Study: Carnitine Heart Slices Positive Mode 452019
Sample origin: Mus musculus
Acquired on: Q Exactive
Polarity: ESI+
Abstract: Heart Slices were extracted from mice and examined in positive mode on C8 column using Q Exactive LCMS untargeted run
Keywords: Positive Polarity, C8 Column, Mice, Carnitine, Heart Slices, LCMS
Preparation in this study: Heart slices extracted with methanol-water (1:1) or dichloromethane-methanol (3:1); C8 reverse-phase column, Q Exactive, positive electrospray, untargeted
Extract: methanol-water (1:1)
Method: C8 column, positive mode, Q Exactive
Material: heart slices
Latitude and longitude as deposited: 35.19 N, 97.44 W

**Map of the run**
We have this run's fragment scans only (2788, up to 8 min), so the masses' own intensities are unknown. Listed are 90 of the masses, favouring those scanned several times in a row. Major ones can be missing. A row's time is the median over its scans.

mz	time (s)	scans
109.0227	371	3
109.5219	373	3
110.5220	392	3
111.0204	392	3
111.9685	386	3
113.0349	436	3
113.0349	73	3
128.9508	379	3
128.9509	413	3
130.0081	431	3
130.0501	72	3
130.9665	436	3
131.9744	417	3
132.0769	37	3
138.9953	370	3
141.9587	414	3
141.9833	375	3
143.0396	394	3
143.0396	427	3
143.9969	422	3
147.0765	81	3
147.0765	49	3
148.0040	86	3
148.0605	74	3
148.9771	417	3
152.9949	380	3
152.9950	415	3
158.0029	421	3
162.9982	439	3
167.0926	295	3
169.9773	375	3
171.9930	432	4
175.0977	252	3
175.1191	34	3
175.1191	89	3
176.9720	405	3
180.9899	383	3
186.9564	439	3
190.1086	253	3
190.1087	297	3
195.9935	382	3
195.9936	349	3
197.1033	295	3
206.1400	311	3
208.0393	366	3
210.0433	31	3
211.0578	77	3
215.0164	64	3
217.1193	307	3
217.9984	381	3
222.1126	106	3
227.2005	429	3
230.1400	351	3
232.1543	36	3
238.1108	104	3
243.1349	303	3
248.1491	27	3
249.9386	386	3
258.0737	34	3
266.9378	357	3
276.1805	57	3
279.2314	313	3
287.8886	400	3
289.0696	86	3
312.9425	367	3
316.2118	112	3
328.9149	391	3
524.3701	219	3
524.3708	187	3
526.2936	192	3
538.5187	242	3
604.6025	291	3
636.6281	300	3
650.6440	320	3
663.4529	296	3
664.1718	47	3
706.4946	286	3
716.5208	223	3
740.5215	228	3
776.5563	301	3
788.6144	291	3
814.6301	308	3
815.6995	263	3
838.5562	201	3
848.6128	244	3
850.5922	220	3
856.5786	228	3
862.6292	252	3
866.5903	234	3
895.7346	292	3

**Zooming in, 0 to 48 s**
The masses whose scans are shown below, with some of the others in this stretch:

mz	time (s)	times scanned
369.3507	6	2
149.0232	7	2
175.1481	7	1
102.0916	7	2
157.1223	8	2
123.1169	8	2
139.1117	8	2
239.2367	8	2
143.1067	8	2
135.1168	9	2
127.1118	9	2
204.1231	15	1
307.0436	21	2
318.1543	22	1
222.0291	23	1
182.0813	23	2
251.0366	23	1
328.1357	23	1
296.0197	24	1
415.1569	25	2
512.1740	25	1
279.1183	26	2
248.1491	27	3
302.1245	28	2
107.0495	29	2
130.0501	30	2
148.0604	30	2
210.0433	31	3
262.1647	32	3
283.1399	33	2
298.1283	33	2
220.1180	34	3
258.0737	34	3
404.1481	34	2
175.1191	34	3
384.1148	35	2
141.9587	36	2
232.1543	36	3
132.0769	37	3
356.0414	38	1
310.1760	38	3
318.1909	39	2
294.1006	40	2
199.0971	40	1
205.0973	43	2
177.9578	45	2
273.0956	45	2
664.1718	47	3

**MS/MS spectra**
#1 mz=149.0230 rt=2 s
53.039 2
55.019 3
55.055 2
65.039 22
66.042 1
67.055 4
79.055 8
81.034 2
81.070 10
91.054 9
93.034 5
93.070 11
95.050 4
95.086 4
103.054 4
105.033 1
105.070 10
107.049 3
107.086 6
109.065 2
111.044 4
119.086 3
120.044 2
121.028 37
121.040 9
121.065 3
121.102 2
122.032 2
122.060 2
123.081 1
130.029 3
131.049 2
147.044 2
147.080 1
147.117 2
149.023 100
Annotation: Ion formula C8H5O3+; adduct and structure open.

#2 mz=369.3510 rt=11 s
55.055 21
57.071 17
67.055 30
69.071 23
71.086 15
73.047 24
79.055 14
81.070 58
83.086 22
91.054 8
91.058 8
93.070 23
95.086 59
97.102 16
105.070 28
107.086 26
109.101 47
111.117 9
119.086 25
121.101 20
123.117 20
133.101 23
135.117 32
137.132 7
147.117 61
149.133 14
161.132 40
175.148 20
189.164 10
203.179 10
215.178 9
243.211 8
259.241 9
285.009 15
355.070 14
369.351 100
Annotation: Ion formula C27H45+; adduct and structure open. Confidence 1.00. Class: Steroids and steroid derivatives.
Assigned peaks: 55.055 C4H7+; 57.071 C4H9+; 67.055 C5H7+; 69.071 C5H9+; 71.086 C5H11+; 79.055 C6H7+; 81.070 C6H9+; 83.086 C6H11+; 91.054 C7H7+; 93.070 C7H9+; 95.086 C7H11+; 97.102 C7H13+; 105.070 C8H9+; 107.086 C8H11+; 109.101 C8H13+; 111.117 C8H15+; 119.086 C9H11+; 121.101 C9H13+; 123.117 C9H15+; 133.101 C10H13+; 135.117 C10H15+; 137.132 C10H17+; 147.117 C11H15+; 149.133 C11H17+; 161.132 C12H17+; 175.148 C13H19+ (loss of C14H26); 189.164 C14H21+ (loss of C13H24); 203.179 C15H23+ (loss of C12H22); 243.211 C18H27+ (loss of C9H18); 369.351 C27H45+ precursor
Possible structures (probability): Cholestan-3-One, CC(C)CCCC(C)C1CCC2C3CCC4CC(=O)CCC4(C)C3CCC12C as [M+H-H2O]+, p=0.18; 5-beta-cholestan-3-beta,6-beta-diol, CC(C)CCCC(C)C1CCC2C3CC(O)C4CC(O)CCC4(C)C3CCC12C as [M+H-2H2O]+, p=0.07; 5beta-cholestane-3alpha,7alpha-diol, CC(C)CCCC(C)C1CCC2C3C(O)CC4CC(O)CCC4(C)C3CCC12C as [M+H-2H2O]+, p=0.06; 5alpha-Hydroxycholesterol, CC(C)CCCC(C)C1CCC2C3CCC4(O)CC(O)CCC4(C)C3CCC12C as [M+H-2H2O]+, p=0.06; CC(C)CCCC(C)C1CCC2C3CCC4CC(O)CC(O)C4(C)C3CCC12C as [M+H-2H2O]+, p=0.05; none of these, p=0.58

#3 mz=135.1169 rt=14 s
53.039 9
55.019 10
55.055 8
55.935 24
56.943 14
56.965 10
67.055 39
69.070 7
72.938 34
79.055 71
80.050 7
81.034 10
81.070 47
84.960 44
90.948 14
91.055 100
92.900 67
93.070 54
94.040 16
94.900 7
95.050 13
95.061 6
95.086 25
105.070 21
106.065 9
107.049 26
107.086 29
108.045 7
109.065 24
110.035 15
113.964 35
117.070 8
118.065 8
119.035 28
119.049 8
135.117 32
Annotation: Ion formula C10H15+; adduct and structure open. Confidence 0.97.
Assigned peaks: 53.039 C4H5+ (loss of C6H10); 55.055 C4H7+ (loss of C6H8); 67.055 C5H7+ (loss of C5H8); 69.070 C5H9+ (loss of C5H6); 79.055 C6H7+ (loss of C4H8); 81.070 C6H9+ (loss of C4H6); 91.055 C7H7+ (loss of C3H8); 93.070 C7H9+ (loss of C3H6); 95.086 C7H11+ (loss of C3H4); 105.070 C8H9+ (loss of C2H6); 107.086 C8H11+ (loss of C2H4); 135.117 C10H15+ precursor

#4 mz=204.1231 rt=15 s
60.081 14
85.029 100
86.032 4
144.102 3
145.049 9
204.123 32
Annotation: C9H18NO4, seen as [M]+. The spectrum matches Acetylcarnitine, CC(=O)OC(CC(=O)O)C[N+](C)(C)C (MSI level 2). Lipid shorthand: CAR 2:0. Isomers are not excluded. Class: Lipids and lipid-like molecules / Fatty Acyls.
Assigned peaks: 60.081 C3H10N+ protonated trimethylamine; 85.029 C4H5O2+ acylcarnitine marker; 144.102 C7H14NO2+ (loss of C2H4O2); 145.049 C6H9O4+ (loss of C3H9N); 204.123 C9H18NO4+ precursor

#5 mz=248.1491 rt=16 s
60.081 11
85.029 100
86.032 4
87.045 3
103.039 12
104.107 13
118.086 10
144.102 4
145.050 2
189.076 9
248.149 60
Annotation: Ion formula C11H22NO5+; adduct and structure open. Confidence 1.00. Class: Fatty Acyls.
Assigned peaks: 60.081 C3H10N+ (loss of C8H12O5); 85.029 C4H5O2+ (loss of C7H17NO3); 103.039 C4H7O3+ (loss of C7H15NO2); 104.107 C5H14NO+ (loss of C6H8O4); 118.086 C5H12NO2+ (loss of C6H10O3); 189.076 C8H13O5+ (loss of C3H9N); 248.149 C11H22NO5+ precursor

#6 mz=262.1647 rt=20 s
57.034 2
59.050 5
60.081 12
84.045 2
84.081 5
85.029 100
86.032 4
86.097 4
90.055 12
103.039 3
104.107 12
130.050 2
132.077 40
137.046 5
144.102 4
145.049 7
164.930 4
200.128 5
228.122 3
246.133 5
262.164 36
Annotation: [M+H]+ of CAR 5:0;O, C12H23NO5 (rule-based lipid annotation).
Assigned peaks: 59.050 C3H7O+; 60.081 C3H10N+; 84.081 C5H10N+ (loss of C7H14O5); 85.029 C4H5O2+ (loss of C8H19NO3); 90.055 C3H8NO2+ (loss of C9H16O3); 104.107 C5H14NO+ (loss of C7H10O4); 137.046 C4H9O5+ (loss of C8H15N); 144.102 C7H14NO2+ (loss of C5H10O3); 145.049 C6H9O4+ (loss of C6H15NO); 200.128 C10H18NO3+ (loss of C2H6O2); 246.133 C11H20NO5+ (loss of CH4); 262.164 C12H24NO5+ precursor

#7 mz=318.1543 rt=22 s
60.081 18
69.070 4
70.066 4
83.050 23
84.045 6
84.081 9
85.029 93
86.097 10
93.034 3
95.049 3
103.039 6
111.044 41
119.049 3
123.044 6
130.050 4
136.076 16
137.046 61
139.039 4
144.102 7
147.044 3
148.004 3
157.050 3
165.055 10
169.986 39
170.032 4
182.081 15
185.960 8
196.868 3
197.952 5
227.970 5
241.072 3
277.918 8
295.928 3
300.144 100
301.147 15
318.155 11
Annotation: A weak lead: CAR 7:2;O3, C14H23NO7, [M+H]+. Confidence 0.58.
Assigned peaks: 60.081 C3H10N+; 70.066 C4H8N+; 83.050 C5H7O+; 84.045 C4H6NO+; 84.081 C5H10N+; 85.029 C4H5O2+; 86.097 C5H12N+; 103.039 C4H7O3+; 111.044 C6H7O2+; 123.044 C7H7O2+ (loss of C7H17NO5); 136.076 C8H10NO+ (loss of C6H14O6); 137.046 C4H9O5+ (loss of C10H15NO2); 139.039 C7H7O3+ (loss of C7H17NO4); 144.102 C7H14NO2+ (loss of C7H10O5); 165.055 C9H9O3+; 182.081 C9H12NO3+ (loss of C5H12O4); 300.144 C14H22NO6+ (loss of H2O); 318.155 C14H24NO7+ precursor

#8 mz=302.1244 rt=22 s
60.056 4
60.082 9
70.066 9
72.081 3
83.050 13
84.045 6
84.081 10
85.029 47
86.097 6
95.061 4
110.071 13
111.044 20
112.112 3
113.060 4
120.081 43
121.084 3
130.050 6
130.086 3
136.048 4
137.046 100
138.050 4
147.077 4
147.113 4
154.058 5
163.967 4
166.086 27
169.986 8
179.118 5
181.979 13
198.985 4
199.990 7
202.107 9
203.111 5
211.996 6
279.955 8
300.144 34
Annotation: Low-mass fragments fit 130.050 C5H8NO3+, 120.081 C8H10N+, 111.044 C6H7O2+, 110.071 C5H8N3+, 86.097 C5H12N+, 85.029 C4H5O2+, 84.081 C5H10N+, 84.045 C4H6NO+, 83.050 C5H7O+, 70.066 C4H8N+, 60.082 C3H10N+. Possible markers: 120.081 (phenylalanine immonium), 85.029 (the acylcarnitine marker). Candidate ion formulas, none certain: C14H16N5O3+, score 0.48; C14H24NO2S2+, score 0.11.

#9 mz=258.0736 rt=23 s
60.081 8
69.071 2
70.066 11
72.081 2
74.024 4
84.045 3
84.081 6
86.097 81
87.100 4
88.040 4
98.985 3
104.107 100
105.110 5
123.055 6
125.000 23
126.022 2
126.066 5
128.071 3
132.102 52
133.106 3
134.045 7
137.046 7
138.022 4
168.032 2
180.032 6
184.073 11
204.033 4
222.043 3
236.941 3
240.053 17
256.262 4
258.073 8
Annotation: Tentatively pantothenic acid, CC(C)(CO)C(O)C(=O)NCCC(=O)O (C9H17NO5, [M+K]+). This ion alone may not settle the call. Confidence 0.59.
Assigned peaks: 60.081 C3H10N+ (loss of C6H7KO5); 70.066 C4H8N+ (loss of C5H9KO5); 84.081 C5H10N+ (loss of C4H7KO5); 86.097 C5H12N+ (loss of C4H5KO5); 104.107 C5H14NO+ (loss of C4H3KO4); 125.000 C4H6KO2+ (loss of C5H11NO3); 132.102 C6H14NO2+ (loss of C3H3KO3); 134.045 C4H8NO4+ (loss of C5H9KO); 137.046 C4H9O5+ (loss of C5H8KN); 258.073 C9H17KNO5+ precursor

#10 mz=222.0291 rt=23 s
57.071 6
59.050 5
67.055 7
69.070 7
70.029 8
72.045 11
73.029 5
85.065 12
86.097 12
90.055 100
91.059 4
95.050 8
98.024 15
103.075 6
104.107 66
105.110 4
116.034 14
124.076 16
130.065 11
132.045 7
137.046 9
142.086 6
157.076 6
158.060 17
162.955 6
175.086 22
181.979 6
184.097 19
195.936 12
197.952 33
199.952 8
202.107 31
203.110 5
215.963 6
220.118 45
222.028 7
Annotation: Tentative composition C5H14KNO4P+. This scan alone may not settle the call.

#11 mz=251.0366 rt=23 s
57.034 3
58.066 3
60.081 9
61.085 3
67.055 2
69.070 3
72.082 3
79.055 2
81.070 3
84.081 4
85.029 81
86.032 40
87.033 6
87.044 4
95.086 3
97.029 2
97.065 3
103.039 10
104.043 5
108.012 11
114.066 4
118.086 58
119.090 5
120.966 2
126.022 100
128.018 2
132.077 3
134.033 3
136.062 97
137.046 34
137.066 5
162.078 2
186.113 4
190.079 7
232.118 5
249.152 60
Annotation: Possibly a dimer of the ion at 126.022. Low-mass fragments fit 85.029 C4H5O2+. Possible markers: 85.029 (the acylcarnitine marker).

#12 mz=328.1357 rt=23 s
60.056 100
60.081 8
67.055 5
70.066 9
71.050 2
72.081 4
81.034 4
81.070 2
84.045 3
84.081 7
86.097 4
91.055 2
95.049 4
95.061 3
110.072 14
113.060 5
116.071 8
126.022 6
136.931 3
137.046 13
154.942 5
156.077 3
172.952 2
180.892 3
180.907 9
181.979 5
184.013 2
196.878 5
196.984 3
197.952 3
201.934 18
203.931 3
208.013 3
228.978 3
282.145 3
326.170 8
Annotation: Low-mass fragments fit 116.071 C5H10NO2+, 110.072 C5H8N3+, 84.081 C5H10N+, 70.066 C4H8N+, 60.081 C3H10N+.

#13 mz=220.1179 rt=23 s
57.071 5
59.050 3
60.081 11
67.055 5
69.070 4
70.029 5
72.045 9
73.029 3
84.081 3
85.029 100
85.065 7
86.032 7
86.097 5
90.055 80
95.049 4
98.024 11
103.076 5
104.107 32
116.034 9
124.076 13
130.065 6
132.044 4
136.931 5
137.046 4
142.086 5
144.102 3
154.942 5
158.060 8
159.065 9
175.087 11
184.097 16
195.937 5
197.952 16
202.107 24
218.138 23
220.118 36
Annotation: Tentatively pantothenic acid, CC(C)(CO)C(O)C(=O)NCCC(=O)O (C9H17NO5, [M+H]+). Confidence 0.65. Class: Organooxygen compounds.
Assigned peaks: 57.071 C4H9+ (loss of C5H9NO5); 60.081 C3H10N+ (loss of C6H8O5); 67.055 C5H7+ (loss of C4H11NO5); 70.029 C3H4NO+ (loss of C6H14O4); 72.045 C3H6NO+ (loss of C6H12O4); 85.029 C4H5O2+ (loss of C5H13NO3); 85.065 C5H9O+ (loss of C4H9NO4); 86.097 C5H12N+ (loss of C4H6O5); 90.055 C3H8NO2+ (loss of C6H10O3); 95.049 C6H7O+; 98.024 C4H4NO2+; 103.076 C5H11O2+ (loss of C4H7NO3); 104.107 C5H14NO+ (loss of C4H4O4); 116.034 C4H6NO3+ (loss of C5H12O2); 124.076 C7H10NO+; 130.065 C9H8N+; 132.044 C8H6NO+; 142.086 C7H12NO2+ (loss of C2H6O3); 159.065 C7H11O4+ (loss of C2H7NO); 184.097 C9H14NO3+ (loss of 2 H2O); 202.107 C9H16NO4+ (loss of H2O); 220.118 C9H18NO5+ precursor
Possible structures for C9H17NO5 [M+H]+ (probability): pantothenic acid, CC(C)(CO)C(O)C(=O)NCCC(=O)O, p=0.65; CC(C)(CO)C(O)C(=O)OCCC(N)=O, p=0.08; 3-[(2,4-dihydroxy-4-methylpentanoyl)amino]propanoic acid, CC(C)(O)CC(O)C(=O)NCCC(=O)O, p=0.06; 3-[(3,5-dihydroxy-3-methylpentanoyl)amino]propanoic acid, CC(O)(CCO)CC(=O)NCCC(=O)O, p=0.03; none of these, p=0.18

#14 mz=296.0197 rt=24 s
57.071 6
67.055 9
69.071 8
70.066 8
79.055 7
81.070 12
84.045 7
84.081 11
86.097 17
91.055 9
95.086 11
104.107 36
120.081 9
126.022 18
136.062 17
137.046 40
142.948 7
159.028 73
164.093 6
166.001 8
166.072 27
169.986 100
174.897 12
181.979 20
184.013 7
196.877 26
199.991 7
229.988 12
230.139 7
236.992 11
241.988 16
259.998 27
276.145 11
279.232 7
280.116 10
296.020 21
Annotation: Low-mass fragments fit 95.086 C7H11+, 91.055 C7H7+, 86.097 C5H12N+, 84.081 C5H10N+, 84.045 C4H6NO+, 81.070 C6H9+, 79.055 C6H7+, 70.066 C4H8N+, 69.071 C5H9+, 67.055 C5H7+, 57.071 C4H9+. Possible markers: 86.097 (leucine or isoleucine immonium). Candidate ion formulas, none certain: C10H11NNaO6S+, score 0.09.

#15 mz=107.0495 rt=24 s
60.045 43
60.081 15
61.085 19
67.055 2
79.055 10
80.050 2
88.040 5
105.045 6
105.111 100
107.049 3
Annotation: Tentative composition C7H7O+. Possibly formed in the source. Much of the strong signal is not assigned to this ion.

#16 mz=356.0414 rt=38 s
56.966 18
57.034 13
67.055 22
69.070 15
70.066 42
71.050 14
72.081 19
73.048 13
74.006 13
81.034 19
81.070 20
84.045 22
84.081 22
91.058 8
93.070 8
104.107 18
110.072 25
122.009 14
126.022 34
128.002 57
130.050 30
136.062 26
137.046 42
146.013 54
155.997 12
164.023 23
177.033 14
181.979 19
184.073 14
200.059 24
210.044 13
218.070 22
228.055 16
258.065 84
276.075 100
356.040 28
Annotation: Losses from the precursor: H3PO4 to 258.065. Low-mass fragments fit 136.062 C5H6N5+, 130.050 C5H8NO3+, 110.072 C5H8N3+, 104.107 C5H14NO+, 93.070 C7H9+, 84.081 C5H10N+, 84.045 C4H6NO+, 81.070 C6H9+, 81.034 C5H5O+, 72.081 C4H10N+, 71.050 C4H7O+, 70.066 C4H8N+, 69.070 C5H9+, 67.055 C5H7+, 57.034 C3H5O+. Possible markers: 136.062 (protonated adenine), 110.072 (histidine immonium), 104.107 (choline).

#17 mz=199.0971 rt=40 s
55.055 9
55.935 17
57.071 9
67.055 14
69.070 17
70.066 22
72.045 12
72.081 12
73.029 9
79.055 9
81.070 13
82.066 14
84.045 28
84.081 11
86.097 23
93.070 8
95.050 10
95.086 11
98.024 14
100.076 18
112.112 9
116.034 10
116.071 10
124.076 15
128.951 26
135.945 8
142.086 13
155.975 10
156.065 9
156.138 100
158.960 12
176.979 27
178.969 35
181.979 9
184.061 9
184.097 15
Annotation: Losses from the precursor: C5H8O4 to 67.055. Low-mass fragments fit 95.086 C7H11+, 95.050 C6H7O+, 93.070 C7H9+, 82.066 C5H8N+, 81.070 C6H9+, 79.055 C6H7+, 73.029 C3H5O2+, 70.066 C4H8N+, 69.070 C5H9+, 67.055 C5H7+, 57.071 C4H9+, 55.055 C4H7+. Possible markers: 70.066 (proline immonium).

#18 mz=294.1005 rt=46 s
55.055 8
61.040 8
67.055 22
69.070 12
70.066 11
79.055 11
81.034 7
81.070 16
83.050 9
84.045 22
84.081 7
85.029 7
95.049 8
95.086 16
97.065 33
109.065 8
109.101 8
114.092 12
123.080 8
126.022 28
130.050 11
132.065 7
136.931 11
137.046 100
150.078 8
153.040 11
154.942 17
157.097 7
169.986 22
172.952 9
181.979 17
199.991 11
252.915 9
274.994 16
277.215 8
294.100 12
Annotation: Low-mass fragments fit 132.065 C5H10NO3+, 130.050 C5H8NO3+, 114.092 C6H12NO+, 109.101 C8H13+, 97.065 C6H9O+, 95.086 C7H11+, 95.049 C6H7O+, 85.029 C4H5O2+, 84.081 C5H10N+, 84.045 C4H6NO+, 83.050 C5H7O+, 81.070 C6H9+, 81.034 C5H5O+, 79.055 C6H7+, 70.066 C4H8N+, 69.070 C5H9+, 67.055 C5H7+, 55.055 C4H7+. Possible markers: 84.045 (glutamate or glutamine fragment).

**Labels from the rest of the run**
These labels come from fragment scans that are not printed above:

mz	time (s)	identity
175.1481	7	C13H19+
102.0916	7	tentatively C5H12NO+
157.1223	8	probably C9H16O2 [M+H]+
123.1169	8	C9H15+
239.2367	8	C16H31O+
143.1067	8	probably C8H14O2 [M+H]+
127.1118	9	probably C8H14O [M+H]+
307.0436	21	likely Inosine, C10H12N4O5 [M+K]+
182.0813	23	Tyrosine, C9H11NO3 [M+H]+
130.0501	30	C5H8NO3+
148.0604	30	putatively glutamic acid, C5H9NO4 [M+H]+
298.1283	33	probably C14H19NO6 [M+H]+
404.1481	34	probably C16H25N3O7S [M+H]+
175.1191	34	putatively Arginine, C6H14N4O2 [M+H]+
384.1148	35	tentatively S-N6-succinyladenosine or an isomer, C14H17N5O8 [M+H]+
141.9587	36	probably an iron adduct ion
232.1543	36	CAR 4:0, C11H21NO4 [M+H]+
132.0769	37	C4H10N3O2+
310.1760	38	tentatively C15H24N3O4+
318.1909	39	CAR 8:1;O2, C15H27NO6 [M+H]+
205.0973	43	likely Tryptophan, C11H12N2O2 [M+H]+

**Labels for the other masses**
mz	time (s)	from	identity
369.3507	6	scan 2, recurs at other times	C27H45+ (perhaps background, or a peak's tail)
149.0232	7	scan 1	probably C8H5O3+
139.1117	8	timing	probably [M+H-H2O]+ of the molecule that gives 157.1223 (C9H16O2)
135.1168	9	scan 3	C10H15+
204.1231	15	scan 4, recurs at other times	putatively Acetylcarnitine, C9H18NO4 [M]+ (perhaps background, or a peak's tail)
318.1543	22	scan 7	tentatively CAR 7:2;O3, C14H23NO7 [M+H]+
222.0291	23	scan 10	tentatively C5H14KNO4P+
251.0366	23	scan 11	not assigned
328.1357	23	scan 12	not assigned
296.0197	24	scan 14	not assigned
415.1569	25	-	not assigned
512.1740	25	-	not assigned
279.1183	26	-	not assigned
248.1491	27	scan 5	C11H22NO5+
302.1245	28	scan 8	not assigned
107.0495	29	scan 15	tentatively C7H7O+ (the spectrum may be mixed)
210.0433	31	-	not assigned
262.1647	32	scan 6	CAR 5:0;O, C12H23NO5 [M+H]+
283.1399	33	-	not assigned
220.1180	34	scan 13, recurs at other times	tentatively pantothenic acid, C9H17NO5 [M+H]+ (perhaps background, or a peak's tail)
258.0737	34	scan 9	tentatively pantothenic acid, C9H17NO5 [M+K]+
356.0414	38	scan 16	not assigned
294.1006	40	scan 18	not assigned
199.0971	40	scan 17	not assigned
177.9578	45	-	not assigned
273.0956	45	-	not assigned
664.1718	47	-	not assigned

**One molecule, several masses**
- At 8 s, 2 masses probably come from one molecule, C9H16O2: 157.1223 [M+H]+ and 139.1117 [M+H-H2O]+.